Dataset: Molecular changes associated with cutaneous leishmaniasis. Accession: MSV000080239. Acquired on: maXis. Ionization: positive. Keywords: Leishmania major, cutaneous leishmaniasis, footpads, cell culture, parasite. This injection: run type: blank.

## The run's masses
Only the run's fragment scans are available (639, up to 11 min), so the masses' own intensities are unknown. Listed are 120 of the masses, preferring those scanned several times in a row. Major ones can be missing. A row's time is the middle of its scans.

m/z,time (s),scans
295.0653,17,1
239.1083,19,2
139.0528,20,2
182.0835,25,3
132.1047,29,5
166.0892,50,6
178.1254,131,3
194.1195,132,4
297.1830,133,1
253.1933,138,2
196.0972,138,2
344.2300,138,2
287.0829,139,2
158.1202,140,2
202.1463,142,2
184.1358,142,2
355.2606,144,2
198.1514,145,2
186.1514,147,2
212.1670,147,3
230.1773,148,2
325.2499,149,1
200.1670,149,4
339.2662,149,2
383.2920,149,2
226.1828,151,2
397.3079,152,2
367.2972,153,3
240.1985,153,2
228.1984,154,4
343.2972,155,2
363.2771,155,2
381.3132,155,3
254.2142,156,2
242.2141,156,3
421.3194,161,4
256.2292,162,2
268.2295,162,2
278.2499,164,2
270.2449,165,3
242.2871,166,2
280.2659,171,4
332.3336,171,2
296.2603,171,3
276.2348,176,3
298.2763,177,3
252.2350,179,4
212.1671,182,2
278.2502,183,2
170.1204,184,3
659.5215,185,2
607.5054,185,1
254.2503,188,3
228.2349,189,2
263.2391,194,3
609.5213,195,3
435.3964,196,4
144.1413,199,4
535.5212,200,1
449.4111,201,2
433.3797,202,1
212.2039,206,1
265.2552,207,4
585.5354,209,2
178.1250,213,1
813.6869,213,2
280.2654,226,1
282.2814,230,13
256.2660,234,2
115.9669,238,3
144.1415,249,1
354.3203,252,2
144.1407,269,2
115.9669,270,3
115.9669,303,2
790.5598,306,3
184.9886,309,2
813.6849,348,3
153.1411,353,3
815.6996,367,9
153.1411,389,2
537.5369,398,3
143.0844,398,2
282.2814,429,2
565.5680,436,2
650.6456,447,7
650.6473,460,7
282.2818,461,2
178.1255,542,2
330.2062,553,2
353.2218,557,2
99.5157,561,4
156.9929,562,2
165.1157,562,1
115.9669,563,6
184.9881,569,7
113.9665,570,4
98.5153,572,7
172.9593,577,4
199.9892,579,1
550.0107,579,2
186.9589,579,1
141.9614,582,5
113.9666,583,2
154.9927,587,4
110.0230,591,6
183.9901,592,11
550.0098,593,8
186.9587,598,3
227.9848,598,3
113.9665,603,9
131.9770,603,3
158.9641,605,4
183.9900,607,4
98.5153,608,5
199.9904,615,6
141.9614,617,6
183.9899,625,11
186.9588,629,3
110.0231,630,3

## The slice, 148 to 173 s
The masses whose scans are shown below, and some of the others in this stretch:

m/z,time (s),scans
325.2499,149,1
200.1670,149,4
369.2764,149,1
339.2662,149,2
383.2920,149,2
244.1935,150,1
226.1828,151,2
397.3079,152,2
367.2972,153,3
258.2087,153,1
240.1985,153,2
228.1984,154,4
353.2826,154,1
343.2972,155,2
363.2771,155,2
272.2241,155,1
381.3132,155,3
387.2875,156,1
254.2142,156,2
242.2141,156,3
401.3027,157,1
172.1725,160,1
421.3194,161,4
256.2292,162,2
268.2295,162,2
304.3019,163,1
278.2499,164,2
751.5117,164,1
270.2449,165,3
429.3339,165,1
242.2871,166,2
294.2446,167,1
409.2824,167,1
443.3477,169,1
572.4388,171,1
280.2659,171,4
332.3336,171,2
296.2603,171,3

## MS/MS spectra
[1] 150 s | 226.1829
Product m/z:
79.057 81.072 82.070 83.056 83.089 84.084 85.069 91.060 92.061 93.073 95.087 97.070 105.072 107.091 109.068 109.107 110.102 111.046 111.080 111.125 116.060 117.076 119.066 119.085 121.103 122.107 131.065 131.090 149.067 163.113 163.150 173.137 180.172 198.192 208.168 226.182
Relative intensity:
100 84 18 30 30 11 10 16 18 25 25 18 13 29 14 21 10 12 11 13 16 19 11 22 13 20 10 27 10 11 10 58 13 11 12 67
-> Ion formula probably C13H24NO2+. This scan alone may not settle the call. Some main peaks are unassigned, so the spectrum may be mixed.

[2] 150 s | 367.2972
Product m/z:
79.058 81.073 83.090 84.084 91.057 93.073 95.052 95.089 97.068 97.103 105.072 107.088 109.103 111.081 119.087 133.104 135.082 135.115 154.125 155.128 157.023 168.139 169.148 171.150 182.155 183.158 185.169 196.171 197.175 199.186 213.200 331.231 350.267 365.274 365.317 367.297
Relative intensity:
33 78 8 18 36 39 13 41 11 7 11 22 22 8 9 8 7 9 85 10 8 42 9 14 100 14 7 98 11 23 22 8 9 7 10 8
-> Ranked ion formulas (unconfirmed): C21H39N2O3+, score 0.43. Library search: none.

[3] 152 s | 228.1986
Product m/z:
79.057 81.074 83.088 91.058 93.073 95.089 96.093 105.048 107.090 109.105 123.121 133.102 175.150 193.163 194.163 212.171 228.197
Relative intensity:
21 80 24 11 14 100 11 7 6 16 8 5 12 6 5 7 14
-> Composition C13H26NO2+; not identified further. This scan alone may not settle the call. Some main peaks are unassigned, so the spectrum may be mixed.

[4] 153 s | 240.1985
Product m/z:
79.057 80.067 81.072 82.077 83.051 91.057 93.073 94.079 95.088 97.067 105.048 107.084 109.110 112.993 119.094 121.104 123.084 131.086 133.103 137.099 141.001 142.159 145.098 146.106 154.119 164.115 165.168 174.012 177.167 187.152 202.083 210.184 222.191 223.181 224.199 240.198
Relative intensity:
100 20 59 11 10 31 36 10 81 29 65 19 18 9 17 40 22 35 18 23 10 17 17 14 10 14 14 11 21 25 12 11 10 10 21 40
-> Ion formula probably C14H26NO2+. This scan alone may not settle the call. Some main peaks are unassigned, so the spectrum may be mixed.

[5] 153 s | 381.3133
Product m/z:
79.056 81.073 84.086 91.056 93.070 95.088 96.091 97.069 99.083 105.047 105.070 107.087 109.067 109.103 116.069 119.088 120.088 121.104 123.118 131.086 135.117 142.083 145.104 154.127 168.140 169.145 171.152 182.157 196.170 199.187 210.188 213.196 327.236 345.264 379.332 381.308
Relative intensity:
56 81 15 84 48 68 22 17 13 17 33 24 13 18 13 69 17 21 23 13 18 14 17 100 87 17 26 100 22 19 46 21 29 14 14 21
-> Ion formula probably C22H41N2O3+. This scan alone may not settle the call. Some main peaks are unassigned, so the spectrum may be mixed.

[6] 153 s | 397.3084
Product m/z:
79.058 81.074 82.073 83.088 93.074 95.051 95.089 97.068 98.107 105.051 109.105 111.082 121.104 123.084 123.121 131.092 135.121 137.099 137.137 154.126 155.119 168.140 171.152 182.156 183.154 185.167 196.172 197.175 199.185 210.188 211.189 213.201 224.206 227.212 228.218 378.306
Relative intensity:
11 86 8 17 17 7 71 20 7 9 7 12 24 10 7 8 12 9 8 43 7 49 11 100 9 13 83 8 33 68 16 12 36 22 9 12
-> Ion formula probably C22H41N2O4+. Some main peaks are unassigned, so the spectrum may be mixed.

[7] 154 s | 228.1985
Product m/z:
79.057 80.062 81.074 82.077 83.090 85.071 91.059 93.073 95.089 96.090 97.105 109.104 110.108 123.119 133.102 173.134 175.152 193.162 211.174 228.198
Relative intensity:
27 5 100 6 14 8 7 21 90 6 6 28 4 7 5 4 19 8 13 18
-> Composition C13H26NO2+; not identified further. This scan alone may not settle the call. Some main peaks are unassigned, so the spectrum may be mixed.

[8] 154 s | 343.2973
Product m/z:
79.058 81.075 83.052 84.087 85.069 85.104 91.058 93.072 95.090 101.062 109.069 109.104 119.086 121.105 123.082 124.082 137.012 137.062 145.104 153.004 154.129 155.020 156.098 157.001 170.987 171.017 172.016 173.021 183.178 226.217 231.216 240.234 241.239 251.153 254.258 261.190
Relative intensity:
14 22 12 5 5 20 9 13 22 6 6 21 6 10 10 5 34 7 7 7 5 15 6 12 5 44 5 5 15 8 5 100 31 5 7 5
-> Ion formula probably C19H39N2O3+. Some main peaks are unassigned, so the spectrum may be mixed.

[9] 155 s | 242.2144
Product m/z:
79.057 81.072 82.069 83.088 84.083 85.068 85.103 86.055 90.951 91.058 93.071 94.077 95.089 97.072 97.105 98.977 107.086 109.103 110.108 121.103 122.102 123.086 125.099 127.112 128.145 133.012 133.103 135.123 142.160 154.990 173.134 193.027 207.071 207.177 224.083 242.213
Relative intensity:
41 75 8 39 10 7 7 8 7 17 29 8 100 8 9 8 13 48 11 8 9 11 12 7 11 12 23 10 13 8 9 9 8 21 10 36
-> Composition C14H28NO2+; not identified further. This scan alone may not settle the call. Some main peaks are unassigned, so the spectrum may be mixed.

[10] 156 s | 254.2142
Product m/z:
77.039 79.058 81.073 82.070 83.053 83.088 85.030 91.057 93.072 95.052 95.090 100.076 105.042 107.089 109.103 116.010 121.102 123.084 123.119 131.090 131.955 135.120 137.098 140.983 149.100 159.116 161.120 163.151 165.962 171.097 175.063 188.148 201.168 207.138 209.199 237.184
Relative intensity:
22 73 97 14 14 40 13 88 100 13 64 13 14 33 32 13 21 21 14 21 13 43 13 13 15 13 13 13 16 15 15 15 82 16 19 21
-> Ion formula probably C15H28NO2+. This scan alone may not settle the call. Some main peaks are unassigned, so the spectrum may be mixed.

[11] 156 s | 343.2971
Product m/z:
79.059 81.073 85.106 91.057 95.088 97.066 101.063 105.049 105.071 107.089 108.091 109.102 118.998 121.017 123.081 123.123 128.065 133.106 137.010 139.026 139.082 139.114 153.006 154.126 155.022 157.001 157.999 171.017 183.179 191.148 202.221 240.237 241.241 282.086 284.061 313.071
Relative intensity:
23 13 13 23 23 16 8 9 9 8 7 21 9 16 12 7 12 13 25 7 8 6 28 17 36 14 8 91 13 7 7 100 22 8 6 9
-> Ion formula probably C19H39N2O3+. Some main peaks are unassigned, so the spectrum may be mixed.

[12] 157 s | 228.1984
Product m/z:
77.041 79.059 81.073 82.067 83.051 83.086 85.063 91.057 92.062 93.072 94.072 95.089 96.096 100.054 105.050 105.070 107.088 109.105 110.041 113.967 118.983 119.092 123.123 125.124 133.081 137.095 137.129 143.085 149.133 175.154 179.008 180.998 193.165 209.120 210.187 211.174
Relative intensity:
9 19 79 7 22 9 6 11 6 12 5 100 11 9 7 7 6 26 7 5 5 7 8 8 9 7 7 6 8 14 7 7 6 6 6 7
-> Ion formula probably C13H26NO2+. This scan alone may not settle the call. Some main peaks are unassigned, so the spectrum may be mixed.

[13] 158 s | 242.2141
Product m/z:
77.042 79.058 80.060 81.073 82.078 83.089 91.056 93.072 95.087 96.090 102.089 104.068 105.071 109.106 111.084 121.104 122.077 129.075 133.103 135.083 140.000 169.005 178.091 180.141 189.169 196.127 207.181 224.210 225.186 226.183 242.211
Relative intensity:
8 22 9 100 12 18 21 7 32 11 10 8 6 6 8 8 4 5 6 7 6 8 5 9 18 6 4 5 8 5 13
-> Composition C14H28NO2+; not identified further. Some main peaks are unassigned, so the spectrum may be mixed.

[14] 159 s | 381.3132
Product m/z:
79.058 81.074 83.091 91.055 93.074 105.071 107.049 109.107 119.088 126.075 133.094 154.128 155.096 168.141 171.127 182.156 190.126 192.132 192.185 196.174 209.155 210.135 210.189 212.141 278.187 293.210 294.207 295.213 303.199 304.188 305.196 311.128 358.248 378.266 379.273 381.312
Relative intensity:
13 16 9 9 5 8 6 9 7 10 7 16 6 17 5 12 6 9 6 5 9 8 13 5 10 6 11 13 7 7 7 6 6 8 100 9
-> Ion formula probably C22H41N2O3+. This scan alone may not settle the call. Some main peaks are unassigned, so the spectrum may be mixed.

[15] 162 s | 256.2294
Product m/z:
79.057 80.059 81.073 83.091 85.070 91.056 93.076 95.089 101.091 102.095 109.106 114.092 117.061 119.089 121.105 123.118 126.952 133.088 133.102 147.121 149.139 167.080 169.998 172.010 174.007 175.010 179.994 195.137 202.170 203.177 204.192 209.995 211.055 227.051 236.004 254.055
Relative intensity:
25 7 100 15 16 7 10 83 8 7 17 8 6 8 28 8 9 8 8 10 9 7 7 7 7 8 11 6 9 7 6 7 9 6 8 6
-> Ion formula probably C15H30NO2+. This scan alone may not settle the call. Some main peaks are unassigned, so the spectrum may be mixed.

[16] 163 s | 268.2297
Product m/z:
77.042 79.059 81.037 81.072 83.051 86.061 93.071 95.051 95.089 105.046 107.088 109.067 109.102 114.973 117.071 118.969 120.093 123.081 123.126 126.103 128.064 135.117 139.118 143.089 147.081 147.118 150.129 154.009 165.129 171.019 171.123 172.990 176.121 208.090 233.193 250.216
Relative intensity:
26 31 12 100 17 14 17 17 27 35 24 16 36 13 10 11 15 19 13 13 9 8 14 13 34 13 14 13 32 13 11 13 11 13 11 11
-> Precursor loses H2O + NH3 to 233.193. Formula: undetermined. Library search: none.

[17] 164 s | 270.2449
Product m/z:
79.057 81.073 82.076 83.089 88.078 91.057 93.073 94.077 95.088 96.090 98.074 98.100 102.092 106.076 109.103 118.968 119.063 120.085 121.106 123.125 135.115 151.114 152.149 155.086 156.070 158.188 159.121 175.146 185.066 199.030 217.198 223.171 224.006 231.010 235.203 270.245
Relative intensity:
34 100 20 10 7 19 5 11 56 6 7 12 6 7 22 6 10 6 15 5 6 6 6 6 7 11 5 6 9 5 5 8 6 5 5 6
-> Ion formula probably C16H32NO2+. This scan alone may not settle the call. Some main peaks are unassigned, so the spectrum may be mixed.

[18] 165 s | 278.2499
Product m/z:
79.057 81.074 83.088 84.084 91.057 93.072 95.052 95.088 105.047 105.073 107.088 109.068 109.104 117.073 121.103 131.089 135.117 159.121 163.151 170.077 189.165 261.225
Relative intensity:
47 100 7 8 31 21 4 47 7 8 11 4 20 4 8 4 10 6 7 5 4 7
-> Composition C18H32NO+; not identified further. Some main peaks are unassigned, so the spectrum may be mixed.

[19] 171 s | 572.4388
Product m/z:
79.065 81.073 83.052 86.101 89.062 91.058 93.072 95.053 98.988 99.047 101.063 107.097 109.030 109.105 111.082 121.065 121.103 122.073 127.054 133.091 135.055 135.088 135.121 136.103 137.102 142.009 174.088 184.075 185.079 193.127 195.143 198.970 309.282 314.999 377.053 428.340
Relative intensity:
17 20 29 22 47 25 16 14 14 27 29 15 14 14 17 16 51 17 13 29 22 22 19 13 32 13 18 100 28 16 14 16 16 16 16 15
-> Formula: undetermined. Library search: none.

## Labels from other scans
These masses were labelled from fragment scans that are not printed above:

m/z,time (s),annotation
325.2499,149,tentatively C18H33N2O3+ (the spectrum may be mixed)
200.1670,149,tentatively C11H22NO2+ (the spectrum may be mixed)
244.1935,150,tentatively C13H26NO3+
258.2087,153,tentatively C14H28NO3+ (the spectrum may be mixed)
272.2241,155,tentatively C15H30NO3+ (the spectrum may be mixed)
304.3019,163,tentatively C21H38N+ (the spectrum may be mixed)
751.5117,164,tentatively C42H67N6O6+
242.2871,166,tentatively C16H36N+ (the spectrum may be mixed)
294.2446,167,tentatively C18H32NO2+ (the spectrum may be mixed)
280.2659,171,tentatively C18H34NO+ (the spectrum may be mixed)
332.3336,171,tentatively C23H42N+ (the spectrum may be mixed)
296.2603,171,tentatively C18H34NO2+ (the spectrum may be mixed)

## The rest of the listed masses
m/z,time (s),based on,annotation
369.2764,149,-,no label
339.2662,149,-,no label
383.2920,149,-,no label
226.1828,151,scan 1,tentatively C13H24NO2+ (the spectrum may be mixed)
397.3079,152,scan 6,tentatively C22H41N2O4+ (the spectrum may be mixed)
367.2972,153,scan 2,no label
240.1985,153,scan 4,tentatively C14H26NO2+ (the spectrum may be mixed)
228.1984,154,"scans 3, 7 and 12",probably C13H26NO2+ (the spectrum may be mixed)
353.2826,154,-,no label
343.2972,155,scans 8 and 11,tentatively C19H39N2O3+ (the spectrum may be mixed)
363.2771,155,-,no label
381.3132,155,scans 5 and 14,tentatively C22H41N2O3+ (the spectrum may be mixed)
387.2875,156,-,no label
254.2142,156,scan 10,tentatively C15H28NO2+ (the spectrum may be mixed)
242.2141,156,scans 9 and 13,probably C14H28NO2+ (the spectrum may be mixed)
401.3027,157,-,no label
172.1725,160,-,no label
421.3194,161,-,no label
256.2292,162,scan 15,tentatively C15H30NO2+ (the spectrum may be mixed)
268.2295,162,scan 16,no label
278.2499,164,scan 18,probably C18H32NO+ (the spectrum may be mixed)
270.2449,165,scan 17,tentatively C16H32NO2+ (the spectrum may be mixed)
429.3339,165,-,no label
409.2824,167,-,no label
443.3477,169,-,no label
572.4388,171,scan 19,no label